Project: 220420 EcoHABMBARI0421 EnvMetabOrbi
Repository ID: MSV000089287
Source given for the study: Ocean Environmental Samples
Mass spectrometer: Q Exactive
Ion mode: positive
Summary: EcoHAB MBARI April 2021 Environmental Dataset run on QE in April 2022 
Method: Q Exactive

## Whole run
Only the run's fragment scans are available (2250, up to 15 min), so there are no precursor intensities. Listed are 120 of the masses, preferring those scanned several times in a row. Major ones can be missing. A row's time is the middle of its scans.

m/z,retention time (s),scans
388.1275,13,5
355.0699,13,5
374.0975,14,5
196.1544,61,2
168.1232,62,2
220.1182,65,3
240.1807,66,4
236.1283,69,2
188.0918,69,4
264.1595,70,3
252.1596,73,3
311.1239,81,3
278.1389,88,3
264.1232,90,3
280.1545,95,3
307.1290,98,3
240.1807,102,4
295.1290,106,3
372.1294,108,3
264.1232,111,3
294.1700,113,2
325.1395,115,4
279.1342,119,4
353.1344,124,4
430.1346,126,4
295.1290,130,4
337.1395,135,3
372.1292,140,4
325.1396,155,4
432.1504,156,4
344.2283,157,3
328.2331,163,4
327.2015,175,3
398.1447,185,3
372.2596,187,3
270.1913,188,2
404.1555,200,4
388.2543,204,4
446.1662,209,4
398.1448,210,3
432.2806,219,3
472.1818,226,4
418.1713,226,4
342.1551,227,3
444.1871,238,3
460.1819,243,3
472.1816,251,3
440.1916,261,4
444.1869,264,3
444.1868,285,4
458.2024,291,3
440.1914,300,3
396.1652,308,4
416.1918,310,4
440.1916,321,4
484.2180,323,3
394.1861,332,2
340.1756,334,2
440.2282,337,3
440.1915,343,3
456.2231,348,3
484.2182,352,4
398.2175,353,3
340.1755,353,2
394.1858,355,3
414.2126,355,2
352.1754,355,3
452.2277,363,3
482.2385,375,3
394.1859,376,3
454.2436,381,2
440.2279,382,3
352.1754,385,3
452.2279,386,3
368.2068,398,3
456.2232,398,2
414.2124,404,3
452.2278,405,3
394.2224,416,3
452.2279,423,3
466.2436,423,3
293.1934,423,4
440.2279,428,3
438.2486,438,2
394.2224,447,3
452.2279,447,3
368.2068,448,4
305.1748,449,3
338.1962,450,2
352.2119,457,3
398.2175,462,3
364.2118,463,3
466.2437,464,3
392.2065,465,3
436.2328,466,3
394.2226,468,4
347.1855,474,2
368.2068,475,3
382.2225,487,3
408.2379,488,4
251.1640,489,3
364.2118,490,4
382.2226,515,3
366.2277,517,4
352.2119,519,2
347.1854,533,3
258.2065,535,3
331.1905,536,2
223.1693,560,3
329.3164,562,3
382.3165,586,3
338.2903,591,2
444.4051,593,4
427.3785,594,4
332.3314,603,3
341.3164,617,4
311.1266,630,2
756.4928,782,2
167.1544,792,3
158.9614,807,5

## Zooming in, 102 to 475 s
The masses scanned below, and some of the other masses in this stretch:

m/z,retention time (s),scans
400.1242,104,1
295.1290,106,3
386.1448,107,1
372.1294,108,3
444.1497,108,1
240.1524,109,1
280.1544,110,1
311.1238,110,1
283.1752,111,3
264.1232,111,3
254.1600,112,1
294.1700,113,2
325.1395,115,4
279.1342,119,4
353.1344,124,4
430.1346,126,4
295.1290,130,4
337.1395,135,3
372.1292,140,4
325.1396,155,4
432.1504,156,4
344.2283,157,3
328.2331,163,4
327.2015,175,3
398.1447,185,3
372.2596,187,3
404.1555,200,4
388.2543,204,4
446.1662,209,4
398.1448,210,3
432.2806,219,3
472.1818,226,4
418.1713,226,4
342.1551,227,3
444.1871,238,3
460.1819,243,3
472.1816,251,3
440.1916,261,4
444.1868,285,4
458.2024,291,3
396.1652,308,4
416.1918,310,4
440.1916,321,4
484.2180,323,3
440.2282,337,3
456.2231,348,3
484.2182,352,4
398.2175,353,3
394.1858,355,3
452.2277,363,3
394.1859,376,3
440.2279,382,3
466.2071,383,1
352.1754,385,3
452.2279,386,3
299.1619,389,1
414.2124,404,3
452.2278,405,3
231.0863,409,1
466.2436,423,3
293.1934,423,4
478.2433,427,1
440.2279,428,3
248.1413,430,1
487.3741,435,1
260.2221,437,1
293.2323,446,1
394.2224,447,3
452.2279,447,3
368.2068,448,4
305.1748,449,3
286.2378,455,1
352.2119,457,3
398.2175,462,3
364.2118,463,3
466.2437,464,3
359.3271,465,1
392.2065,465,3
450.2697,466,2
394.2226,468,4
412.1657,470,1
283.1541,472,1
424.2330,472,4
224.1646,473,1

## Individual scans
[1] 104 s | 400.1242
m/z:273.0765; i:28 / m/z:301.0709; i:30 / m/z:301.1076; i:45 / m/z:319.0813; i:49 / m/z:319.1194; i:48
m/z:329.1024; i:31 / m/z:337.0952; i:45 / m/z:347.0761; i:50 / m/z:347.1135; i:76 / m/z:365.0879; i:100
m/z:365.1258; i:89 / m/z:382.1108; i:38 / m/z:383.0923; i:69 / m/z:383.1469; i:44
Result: Ion formula probably C17H22NO10+.

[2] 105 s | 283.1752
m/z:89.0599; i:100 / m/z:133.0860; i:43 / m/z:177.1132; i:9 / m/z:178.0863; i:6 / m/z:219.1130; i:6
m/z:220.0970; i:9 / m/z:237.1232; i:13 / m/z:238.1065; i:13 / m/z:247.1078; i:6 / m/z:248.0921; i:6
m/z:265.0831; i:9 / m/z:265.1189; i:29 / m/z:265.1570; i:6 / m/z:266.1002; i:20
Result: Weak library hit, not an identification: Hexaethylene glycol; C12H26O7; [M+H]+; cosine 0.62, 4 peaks. Small ions: 133.0860 C6H13O3+, 89.0599 C4H9O2+. Commonly read as 133.0860 (polyethylene glycol unit), 89.0599 (polyethylene glycol unit), though other structures fit.

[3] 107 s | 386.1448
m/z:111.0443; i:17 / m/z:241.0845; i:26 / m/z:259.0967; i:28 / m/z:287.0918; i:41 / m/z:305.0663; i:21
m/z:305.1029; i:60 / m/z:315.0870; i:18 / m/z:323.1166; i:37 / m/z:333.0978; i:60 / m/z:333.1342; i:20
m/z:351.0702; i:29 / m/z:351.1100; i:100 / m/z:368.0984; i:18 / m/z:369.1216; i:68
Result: Ion C17H24NO9+, likely [M+NH4]+ of C17H20O9; structure open. Confidence 0.97.
Peak formulas, by exact mass: 333.0978 C17H17O7+ loss of 2 H2O + NH3; 315.0870 C17H15O6+; 305.1029 C16H17O6+; 305.0663 C15H13O7+; 287.0918 C16H15O5+; 259.0967 C15H15O4+; 111.0443 C6H7O2+

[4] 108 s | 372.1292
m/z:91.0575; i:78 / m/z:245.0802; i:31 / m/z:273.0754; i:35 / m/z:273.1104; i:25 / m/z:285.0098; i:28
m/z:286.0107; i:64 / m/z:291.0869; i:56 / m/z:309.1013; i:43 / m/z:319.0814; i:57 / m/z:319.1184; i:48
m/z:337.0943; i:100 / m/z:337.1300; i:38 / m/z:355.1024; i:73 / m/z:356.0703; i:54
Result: Ion formula probably C16H22NO9+.

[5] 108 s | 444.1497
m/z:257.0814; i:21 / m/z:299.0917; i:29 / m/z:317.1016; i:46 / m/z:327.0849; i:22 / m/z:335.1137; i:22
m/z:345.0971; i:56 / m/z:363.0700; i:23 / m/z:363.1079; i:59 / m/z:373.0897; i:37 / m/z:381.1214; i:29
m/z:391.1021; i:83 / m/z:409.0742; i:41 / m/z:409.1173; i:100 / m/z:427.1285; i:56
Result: Ion C19H26NO11+, likely [M+NH4]+ of C19H22O11; structure open.

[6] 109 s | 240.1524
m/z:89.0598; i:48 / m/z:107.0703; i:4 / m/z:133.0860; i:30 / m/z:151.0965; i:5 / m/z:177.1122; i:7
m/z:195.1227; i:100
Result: [M+H]+ of C10H22O6, probably pentaethylene glycol, OCCOCCOCCOCCOCCO. Confidence 0.83. Class: Organooxygen compounds. What was isolated is the M+1 isotope of that ion.

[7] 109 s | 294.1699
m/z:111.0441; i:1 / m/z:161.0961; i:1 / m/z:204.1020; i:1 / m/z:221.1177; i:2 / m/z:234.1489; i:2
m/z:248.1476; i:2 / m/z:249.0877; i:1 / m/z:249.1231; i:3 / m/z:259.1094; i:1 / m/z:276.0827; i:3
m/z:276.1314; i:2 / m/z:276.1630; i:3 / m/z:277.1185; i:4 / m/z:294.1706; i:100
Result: Ion formula probably C16H24NO4+.

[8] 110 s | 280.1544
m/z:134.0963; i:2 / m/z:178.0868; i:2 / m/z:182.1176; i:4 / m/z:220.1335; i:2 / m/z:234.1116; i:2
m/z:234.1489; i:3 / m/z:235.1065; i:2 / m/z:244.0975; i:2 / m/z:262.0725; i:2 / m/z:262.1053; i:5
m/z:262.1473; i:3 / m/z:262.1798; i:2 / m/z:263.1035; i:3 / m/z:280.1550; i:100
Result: Ion formula C15H22NO4+; adduct and structure open. Confidence 0.95.
Peak formulas, by exact mass: 280.1550 C15H22NO4+ precursor; 234.1489 C14H20NO2+ loss of CH2O2; 220.1335 C13H18NO2+ loss of C2H4O2; 182.1176 C10H16NO2+ loss of C5H6O2; 178.0868 C10H12NO2+; 134.0963 C9H12N+

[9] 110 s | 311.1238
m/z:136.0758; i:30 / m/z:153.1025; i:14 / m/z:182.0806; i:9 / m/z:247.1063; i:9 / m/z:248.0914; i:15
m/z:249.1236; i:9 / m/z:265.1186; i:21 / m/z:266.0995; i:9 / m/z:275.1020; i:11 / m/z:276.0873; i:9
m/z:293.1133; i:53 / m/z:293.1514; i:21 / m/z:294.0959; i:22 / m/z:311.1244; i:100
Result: Ion C14H19N2O6+, likely [M+H]+ of C14H18N2O6; structure open. Confidence 0.73.
Peak formulas, by exact mass: 311.1244 C14H19N2O6+ precursor; 293.1133 C14H17N2O5+ loss of H2O; 276.0873 C14H14NO5+ loss of H2O + NH3; 275.1020 C14H15N2O4+ loss of 2 H2O; 265.1186 C13H17N2O4+ loss of CH2O2; 249.1236 C13H17N2O3+ loss of CH2O3; 248.0914 C13H14NO4+ loss of CH5NO2; 182.0806 C9H12NO3+; 153.1025 C8H13N2O+; 136.0758 C8H10NO+

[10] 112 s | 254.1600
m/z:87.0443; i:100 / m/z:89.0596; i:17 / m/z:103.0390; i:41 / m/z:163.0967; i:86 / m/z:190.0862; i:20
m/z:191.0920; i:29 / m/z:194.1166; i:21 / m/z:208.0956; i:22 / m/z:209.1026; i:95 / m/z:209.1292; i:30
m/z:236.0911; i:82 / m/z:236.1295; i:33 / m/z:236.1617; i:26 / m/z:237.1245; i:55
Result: Ion C10H24NO6+, likely [M+NH4]+ of C10H20O6; structure open. Confidence 0.76.
Peak formulas, by exact mass: 209.1026 C8H17O6+ loss of C2H7N; 191.0920 C8H15O5+; 163.0967 C7H15O4+ loss of C3H9NO2; 103.0390 C4H7O3+; 89.0596 C4H9O2+; 87.0443 C4H7O2+

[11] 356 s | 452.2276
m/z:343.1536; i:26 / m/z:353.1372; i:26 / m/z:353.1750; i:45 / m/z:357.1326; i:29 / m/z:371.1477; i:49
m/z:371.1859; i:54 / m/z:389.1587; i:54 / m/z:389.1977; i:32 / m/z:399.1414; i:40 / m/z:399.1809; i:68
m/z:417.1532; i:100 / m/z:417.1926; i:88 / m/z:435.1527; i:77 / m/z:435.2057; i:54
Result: Ion C23H34NO8+, likely [M+NH4]+ of C23H30O8; structure open.

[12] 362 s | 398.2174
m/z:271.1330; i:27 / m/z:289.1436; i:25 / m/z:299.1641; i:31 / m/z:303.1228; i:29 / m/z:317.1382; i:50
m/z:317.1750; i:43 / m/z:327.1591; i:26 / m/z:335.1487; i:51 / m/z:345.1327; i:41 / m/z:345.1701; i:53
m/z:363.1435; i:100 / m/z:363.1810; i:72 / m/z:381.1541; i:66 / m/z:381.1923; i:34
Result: Ion C20H32NO7+, likely [M+NH4]+ of C20H28O7; structure open. Confidence 0.99.
Peak formulas, by exact mass: 381.1923 C20H29O7+ loss of NH3; 363.1810 C20H27O6+ loss of H2O + NH3; 345.1701 C20H25O5+ loss of 2 H2O + NH3; 335.1487 C18H23O6+; 327.1591 C20H23O4+; 317.1750 C19H25O4+; 317.1382 C18H21O5+; 303.1228 C17H19O5+; 299.1641 C19H23O3+; 289.1436 C17H21O4+; 271.1330 C17H19O3+

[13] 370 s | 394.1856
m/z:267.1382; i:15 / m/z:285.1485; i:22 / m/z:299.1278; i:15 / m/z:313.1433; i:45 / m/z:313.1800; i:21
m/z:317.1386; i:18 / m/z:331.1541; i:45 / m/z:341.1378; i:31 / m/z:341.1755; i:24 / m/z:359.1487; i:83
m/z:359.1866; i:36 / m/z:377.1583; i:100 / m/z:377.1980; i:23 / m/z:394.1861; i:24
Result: Ion C20H28NO7+, likely [M+NH4]+ of C20H24O7; structure open. Confidence 0.99.
Peak formulas, by exact mass: 394.1861 C20H28NO7+ precursor; 359.1487 C20H23O6+ loss of H2O + NH3; 341.1378 C20H21O5+ loss of 2 H2O + NH3; 331.1541 C19H23O5+ loss of CH5NO2; 317.1386 C18H21O5+ loss of C2H7NO2; 313.1433 C19H21O4+; 299.1278 C18H19O4+; 285.1485 C18H21O3+; 267.1382 C18H19O2+

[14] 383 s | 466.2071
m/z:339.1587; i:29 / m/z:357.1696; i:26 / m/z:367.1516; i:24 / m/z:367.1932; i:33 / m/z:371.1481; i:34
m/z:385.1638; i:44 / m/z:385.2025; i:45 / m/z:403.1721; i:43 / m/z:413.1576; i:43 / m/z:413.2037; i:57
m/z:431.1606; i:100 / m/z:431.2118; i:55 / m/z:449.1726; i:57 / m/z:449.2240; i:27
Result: Ion formula probably C23H32NO9+. Confidence 0.89.
Peak formulas, by exact mass: 413.2037 C20H31NO8+•; 385.1638 C22H25O6+; 371.1481 C21H23O6+; 357.1696 C21H25O5+; 339.1587 C21H23O4+

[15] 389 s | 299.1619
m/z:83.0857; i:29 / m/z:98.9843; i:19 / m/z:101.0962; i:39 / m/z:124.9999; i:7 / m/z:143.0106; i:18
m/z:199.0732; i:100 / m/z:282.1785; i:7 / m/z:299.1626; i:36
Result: [M+H]+ of C12H27O6P, probably Bis(2-butoxyethyl) hydrogen phosphate, CCCCOCCOP(=O)(O)OCCOCCCC. Confidence 0.76. Class: Organic phosphoric acids and derivatives.
Chance of each structure for C12H27O6P [M+H]+: Bis(2-butoxyethyl) hydrogen phosphate, CCCCOCCOP(=O)(O)OCCOCCCC: 0.76; not listed: 0.24
Peak formulas, by exact mass: 299.1626 C12H28O6P+ precursor; 199.0732 C6H16O5P+ (piece *OP(=O)(O)OCCOCCCC); 143.0106 C2H8O5P+; 124.9999 C2H6O4P+; 101.0962 C6H13O+ (piece *CCOCCCC); 98.9843 H4O4P+; 83.0857 C6H11+

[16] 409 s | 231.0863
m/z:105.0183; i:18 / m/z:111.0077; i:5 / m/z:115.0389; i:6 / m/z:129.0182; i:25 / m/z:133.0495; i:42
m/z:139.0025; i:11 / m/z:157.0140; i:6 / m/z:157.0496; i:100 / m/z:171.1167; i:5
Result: Ion C10H15O6+, likely [M+H]+ of C10H14O6; structure open. Confidence 0.70.
Peak formulas, by exact mass: 157.0496 C7H9O4+ loss of C3H6O2; 157.0140 C6H5O5+ loss of C4H10O; 133.0495 C5H9O4+ loss of C5H6O2; 129.0182 C5H5O4+; 115.0389 C5H7O3+; 111.0077 C5H3O3+; 105.0183 C3H5O4+

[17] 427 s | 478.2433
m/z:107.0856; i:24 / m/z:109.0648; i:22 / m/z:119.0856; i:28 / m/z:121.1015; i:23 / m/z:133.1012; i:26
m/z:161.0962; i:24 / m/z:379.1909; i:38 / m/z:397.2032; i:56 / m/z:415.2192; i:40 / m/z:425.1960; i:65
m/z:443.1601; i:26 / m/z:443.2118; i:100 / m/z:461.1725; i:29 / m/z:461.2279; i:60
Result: Ion formula C25H36NO8+; adduct and structure open. Confidence 0.98.
Peak formulas, by exact mass: 425.1960 C25H29O6+ loss of 2 H2O + NH3; 415.2192 C20H33NO8+•; 379.1909 C24H27O4+; 161.0962 C11H13O+; 133.1012 C10H13+; 121.1015 C9H13+; 119.0856 C9H11+; 109.0648 C7H9O+; 107.0856 C8H11+

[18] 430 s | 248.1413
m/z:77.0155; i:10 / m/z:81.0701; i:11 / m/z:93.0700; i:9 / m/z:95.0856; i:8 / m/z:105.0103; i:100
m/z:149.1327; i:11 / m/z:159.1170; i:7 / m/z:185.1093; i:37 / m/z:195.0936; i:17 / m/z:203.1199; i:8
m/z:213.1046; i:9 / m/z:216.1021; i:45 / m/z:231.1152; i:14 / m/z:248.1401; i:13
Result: Ion formula probably C12H23ClNO2+. Confidence 0.75.
Peak formulas, by exact mass: 248.1401 C12H23ClNO2+ precursor; 231.1152 C12H20ClO2+ loss of NH3; 213.1046 C12H18ClO+ loss of H2O + NH3; 203.1199 C11H20ClO+ loss of CH3NO; 195.0936 C12H16Cl+ loss of 2 H2O + NH3; 185.1093 C11H18Cl+ loss of CH5NO2; 149.1327 C11H17+; 105.0103 C4H6ClO+; 95.0856 C7H11+; 93.0700 C7H9+; 81.0701 C6H9+; 77.0155 C3H6Cl+

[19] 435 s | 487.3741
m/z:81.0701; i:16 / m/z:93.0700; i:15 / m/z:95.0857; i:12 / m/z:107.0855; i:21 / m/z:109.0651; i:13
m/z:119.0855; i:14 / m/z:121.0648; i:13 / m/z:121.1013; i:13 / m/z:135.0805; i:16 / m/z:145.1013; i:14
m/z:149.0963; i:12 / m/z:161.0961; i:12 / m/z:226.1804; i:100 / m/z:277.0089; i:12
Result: Candidate ion formulas, none certain: C26H51N2O6+ 0.60. If C26H51N2O6+: assigned ions: 226.1804 C13H24NO2+, 161.0961 C11H13O+, 149.0963 C10H13O+, 145.1013 C11H13+, 135.0805 C9H11O+, 121.1013 C9H13+, 121.0648 C8H9O+, 119.0855 C9H11+, 109.0651 C7H9O+, 107.0855 C8H11+, 95.0857 C7H11+, 93.0700 C7H9+, 81.0701 C6H9+.

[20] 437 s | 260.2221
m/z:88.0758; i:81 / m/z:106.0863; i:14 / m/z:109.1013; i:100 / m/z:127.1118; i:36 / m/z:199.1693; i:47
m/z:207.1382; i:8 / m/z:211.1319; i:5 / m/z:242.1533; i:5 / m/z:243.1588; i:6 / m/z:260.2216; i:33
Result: Ion C14H30NO3+, likely [M+H]+ of C14H29NO3; structure open. Confidence 0.89. Class: Fatty Acyls.
Chance of each structure for C14H29NO3 [M+H]+: N,N-bis(2-hydroxyethyl)decanamide, CCCCCCCCCC(=O)N(CCO)CCO: 0.37; 2-(2-hydroxyethylamino)ethyl decanoate, CCCCCCCCCC(=O)OCCNCCO: 0.08; not listed: 0.55
Peak formulas, by exact mass: 260.2216 C14H30NO3+ precursor; 199.1693 C12H23O2+ loss of C2H7NO; 127.1118 C8H15O+; 109.1013 C8H13+; 106.0863 C4H12NO2+; 88.0758 C4H10NO+

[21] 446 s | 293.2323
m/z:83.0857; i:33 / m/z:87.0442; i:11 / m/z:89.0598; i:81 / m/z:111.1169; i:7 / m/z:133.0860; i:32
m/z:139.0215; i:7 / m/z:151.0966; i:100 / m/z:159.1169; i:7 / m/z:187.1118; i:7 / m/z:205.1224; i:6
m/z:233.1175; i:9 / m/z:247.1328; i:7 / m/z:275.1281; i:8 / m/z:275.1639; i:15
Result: [M+H]+ of C15H32O5; a weak lead is 2-[2-[2-(2-heptoxyethoxy)ethoxy]ethoxy]ethanol, CCCCCCCOCCOCCOCCOCCO or something close to it. Confidence 0.51.
Peak formulas, by exact mass: 159.1169 C12H15+; 151.0966 C6H15O4+; 133.0860 C6H13O3+; 111.1169 C8H15+; 89.0598 C4H9O2+; 87.0442 C4H7O2+; 83.0857 C6H11+

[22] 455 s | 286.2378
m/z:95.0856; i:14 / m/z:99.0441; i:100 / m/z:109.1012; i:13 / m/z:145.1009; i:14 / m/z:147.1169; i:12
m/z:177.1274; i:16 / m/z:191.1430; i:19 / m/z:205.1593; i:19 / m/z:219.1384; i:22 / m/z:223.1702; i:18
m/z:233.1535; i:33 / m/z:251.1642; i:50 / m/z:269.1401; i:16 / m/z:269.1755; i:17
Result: Ion C16H32NO3+, likely [M+NH4]+ of C16H28O3; structure open. Confidence 0.84.
Peak formulas, by exact mass: 223.1702 C14H23O2+; 205.1593 C14H21O+; 191.1430 C13H19O+; 147.1169 C11H15+; 145.1009 C11H13+; 109.1012 C8H13+; 99.0441 C5H7O2+; 95.0856 C7H11+

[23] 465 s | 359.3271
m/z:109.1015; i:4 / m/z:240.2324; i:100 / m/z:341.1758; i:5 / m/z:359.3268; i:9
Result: [M]+ of C20H43N2O3; a weak lead is CCCCCCCCCCCC(=O)NCCC[N+](C)(C)CC(O)CO or something close to it. Confidence 0.52. Class: Fatty Acyls.
Peak formulas, by exact mass: 359.3268 C20H43N2O3+ precursor; 240.2324 C15H30NO+; 109.1015 C8H13+

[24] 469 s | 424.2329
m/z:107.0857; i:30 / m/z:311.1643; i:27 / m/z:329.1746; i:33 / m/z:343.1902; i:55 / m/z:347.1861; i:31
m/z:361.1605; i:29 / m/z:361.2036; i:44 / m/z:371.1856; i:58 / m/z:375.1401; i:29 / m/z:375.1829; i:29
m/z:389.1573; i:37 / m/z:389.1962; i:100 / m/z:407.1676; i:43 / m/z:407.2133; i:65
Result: Ion C22H34NO7+, likely [M+NH4]+ of C22H30O7; structure open. Confidence 0.95.
Peak formulas, by exact mass: 389.1962 C22H29O6+ loss of H2O + NH3; 371.1856 C22H27O5+ loss of 2 H2O + NH3; 347.1861 C20H27O5+ loss of C2H7NO2; 343.1902 C21H27O4+; 329.1746 C20H25O4+; 311.1643 C20H23O3+; 107.0857 C8H11+

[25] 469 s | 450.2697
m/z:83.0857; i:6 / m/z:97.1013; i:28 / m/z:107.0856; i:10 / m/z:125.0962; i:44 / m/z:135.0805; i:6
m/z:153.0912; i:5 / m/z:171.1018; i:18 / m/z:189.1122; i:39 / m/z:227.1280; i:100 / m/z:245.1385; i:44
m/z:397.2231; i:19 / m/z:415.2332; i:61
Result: Ion formula probably C21H40NO9+.
Peak formulas, by exact mass: 415.2332 C21H35O8+ loss of H2O + NH3; 397.2231 C21H33O7+ loss of 2 H2O + NH3; 245.1385 C12H21O5+; 227.1280 C12H19O4+; 189.1122 C9H17O4+; 171.1018 C9H15O3+; 153.0912 C9H13O2+; 135.0805 C9H11O+; 125.0962 C8H13O+; 107.0856 C8H11+; 97.1013 C7H13+; 83.0857 C6H11+

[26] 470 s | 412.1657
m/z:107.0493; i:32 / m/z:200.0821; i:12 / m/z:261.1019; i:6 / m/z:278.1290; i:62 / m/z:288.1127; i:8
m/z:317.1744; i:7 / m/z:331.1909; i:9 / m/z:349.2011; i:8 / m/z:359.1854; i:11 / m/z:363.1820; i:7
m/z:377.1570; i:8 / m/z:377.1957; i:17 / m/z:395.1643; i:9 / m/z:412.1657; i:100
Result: [M+H]+ of C25H21N3O3: Coelenteramide, O=C(Cc1ccc(O)cc1)Nc1ncc(-c2ccc(O)cc2)nc1Cc1ccccc1. A better scan would help confirm this. Confidence 0.92.
Chance of each structure for C25H21N3O3 [M+H]+: Coelenteramide, O=C(Cc1ccc(O)cc1)Nc1ncc(-c2ccc(O)cc2)nc1Cc1ccccc1: 0.92; not listed: 0.08
Peak formulas, by exact mass: 412.1657 C25H22N3O3+ precursor; 395.1643 C25H21N3O2+•; 288.1127 C18H14N3O+; 278.1290 C17H16N3O+ (piece *Nc1ncc(-c2ccc(O)cc2)nc1Cc1ccccc1); 261.1019 C17H13N2O+ (piece *c1ncc(-c2ccc(O)cc2)nc1Cc1ccccc1); 200.0821 C11H10N3O+; 107.0493 C7H7O+ hydroxybenzyl

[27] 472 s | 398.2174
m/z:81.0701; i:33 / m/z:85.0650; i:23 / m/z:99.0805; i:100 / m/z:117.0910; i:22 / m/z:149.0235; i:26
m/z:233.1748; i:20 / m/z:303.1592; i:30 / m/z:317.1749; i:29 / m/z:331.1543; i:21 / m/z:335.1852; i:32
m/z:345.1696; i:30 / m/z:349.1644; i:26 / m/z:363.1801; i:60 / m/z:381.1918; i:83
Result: Ion C20H32NO7+, likely [M+NH4]+ of C20H28O7; structure open. Confidence 0.97.
Peak formulas, by exact mass: 381.1918 C20H29O7+ loss of NH3; 363.1801 C20H27O6+ loss of H2O + NH3; 349.1644 C19H25O6+; 345.1696 C20H25O5+ loss of 2 H2O + NH3; 335.1852 C19H27O5+ loss of CH5NO2; 331.1543 C19H23O5+; 317.1749 C19H25O4+; 303.1592 C18H23O4+; 233.1748 C12H25O4+; 149.0235 C8H5O3+; 117.0910 C6H13O2+; 99.0805 C6H11O+; 85.0650 C5H9O+; 81.0701 C6H9+

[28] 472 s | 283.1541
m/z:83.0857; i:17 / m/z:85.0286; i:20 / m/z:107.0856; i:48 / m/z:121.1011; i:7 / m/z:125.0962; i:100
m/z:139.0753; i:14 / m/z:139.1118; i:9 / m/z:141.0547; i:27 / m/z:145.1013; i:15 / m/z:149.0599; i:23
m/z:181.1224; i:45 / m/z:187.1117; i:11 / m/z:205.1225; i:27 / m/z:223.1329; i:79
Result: Ion formula C15H23O5+; adduct and structure open. Confidence 1.00.
Peak formulas, by exact mass: 223.1329 C13H19O3+ loss of C2H4O2; 205.1225 C13H17O2+ loss of C2H6O3; 187.1117 C13H15O+; 181.1224 C11H17O2+; 149.0599 C9H9O2+; 145.1013 C11H13+; 141.0547 C7H9O3+; 139.1118 C9H15O+; 139.0753 C8H11O2+; 125.0962 C8H13O+; 121.1011 C9H13+; 107.0856 C8H11+; 85.0286 C4H5O2+; 83.0857 C6H11+

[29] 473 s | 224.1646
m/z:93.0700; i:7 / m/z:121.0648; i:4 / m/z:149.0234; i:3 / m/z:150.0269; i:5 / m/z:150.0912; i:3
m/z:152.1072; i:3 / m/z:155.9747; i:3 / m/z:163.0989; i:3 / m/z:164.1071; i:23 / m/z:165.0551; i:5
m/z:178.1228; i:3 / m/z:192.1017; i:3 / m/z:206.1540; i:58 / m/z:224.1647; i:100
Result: Ion C13H22NO2+, likely [M+H]+ of C13H21NO2; structure open. Confidence 0.83.
Peak formulas, by exact mass: 224.1647 C13H22NO2+ precursor; 206.1540 C13H20NO+ loss of H2O; 178.1228 C11H16NO+ loss of C2H6O; 164.1071 C10H14NO+ loss of C3H8O; 152.1072 C9H14NO+ loss of C4H8O; 150.0912 C9H12NO+ loss of C4H10O; 121.0648 C8H9O+; 93.0700 C7H9+

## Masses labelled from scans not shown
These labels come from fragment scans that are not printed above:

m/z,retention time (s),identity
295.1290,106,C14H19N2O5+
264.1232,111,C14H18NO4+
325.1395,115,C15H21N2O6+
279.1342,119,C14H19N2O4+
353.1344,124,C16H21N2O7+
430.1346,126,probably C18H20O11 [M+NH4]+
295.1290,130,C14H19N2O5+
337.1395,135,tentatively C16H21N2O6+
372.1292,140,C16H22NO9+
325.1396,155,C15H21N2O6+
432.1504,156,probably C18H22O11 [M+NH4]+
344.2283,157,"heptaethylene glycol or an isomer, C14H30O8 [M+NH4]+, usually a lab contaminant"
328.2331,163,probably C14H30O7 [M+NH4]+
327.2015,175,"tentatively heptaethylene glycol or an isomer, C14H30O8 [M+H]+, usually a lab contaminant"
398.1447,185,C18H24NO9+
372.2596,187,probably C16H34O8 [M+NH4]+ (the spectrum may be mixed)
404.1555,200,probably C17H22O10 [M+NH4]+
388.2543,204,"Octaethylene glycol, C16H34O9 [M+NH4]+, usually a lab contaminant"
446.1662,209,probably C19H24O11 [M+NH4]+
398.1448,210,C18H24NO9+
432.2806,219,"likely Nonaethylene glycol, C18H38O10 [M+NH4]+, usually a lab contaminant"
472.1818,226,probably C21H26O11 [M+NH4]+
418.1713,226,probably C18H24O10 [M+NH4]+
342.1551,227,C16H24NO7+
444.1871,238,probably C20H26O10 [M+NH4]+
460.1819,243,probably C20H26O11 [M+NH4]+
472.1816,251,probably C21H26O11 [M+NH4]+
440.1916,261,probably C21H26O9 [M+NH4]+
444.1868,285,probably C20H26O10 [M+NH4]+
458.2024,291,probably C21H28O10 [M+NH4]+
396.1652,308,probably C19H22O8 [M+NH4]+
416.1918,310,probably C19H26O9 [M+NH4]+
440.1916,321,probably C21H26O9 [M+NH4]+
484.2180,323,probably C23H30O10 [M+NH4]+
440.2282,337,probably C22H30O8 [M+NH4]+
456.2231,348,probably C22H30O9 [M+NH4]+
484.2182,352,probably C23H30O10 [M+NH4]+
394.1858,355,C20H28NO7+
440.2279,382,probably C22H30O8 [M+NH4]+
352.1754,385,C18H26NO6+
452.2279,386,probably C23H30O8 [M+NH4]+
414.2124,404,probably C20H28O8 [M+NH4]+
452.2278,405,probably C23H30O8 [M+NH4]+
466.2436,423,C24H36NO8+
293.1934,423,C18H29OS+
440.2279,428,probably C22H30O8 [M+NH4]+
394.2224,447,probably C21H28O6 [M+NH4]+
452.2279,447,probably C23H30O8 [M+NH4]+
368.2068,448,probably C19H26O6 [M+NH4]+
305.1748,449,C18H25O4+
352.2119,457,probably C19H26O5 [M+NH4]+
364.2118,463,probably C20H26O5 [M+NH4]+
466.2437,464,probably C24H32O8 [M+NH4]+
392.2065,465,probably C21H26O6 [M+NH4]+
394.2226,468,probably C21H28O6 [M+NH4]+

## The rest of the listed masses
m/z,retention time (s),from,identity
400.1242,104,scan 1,tentatively C17H22NO10+
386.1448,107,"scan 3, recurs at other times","probably C17H20O9 [M+NH4]+ (perhaps background, or a peak's tail)"
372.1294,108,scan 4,tentatively C16H22NO9+
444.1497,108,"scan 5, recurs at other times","probably C19H22O11 [M+NH4]+ (perhaps background, or a peak's tail)"
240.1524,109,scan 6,perhaps an isotope peak of C10H23O6+
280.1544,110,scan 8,C15H22NO4+
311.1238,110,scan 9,probably C14H18N2O6 [M+H]+
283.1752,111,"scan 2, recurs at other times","no label (perhaps background, or a peak's tail)"
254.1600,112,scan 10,probably C10H20O6 [M+NH4]+
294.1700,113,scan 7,tentatively C16H24NO4+
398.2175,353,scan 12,probably C20H28O7 [M+NH4]+
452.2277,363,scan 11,probably C23H30O8 [M+NH4]+
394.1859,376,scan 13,probably C20H24O7 [M+NH4]+
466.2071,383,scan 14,tentatively C23H32NO9+
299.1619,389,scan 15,"likely Bis(2-butoxyethyl) hydrogen phosphate, C12H27O6P [M+H]+, usually a lab contaminant"
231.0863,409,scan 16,probably C10H14O6 [M+H]+
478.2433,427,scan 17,C25H36NO8+
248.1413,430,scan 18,tentatively C12H23ClNO2+
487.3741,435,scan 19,no label
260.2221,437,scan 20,probably C14H29NO3 [M+H]+
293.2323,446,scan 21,"tentatively 2-[2-[2-(2-heptoxyethoxy)ethoxy]ethoxy]ethanol or an isomer, C15H32O5 [M+H]+, usually a lab contaminant"
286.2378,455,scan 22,probably C16H28O3 [M+NH4]+
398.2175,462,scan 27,probably C20H28O7 [M+NH4]+
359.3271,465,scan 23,"tentatively CCCCCCCCCCCC(=O)NCCC[N+](C)(C)CC(O)CO or an isomer, C20H43N2O3 [M]+, usually a lab contaminant"
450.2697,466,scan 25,tentatively C21H40NO9+
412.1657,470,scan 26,"likely Coelenteramide, C25H21N3O3 [M+H]+"
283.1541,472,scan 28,C15H23O5+
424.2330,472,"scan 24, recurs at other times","probably C22H30O7 [M+NH4]+ (perhaps background, or a peak's tail)"
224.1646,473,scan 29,probably C13H21NO2 [M+H]+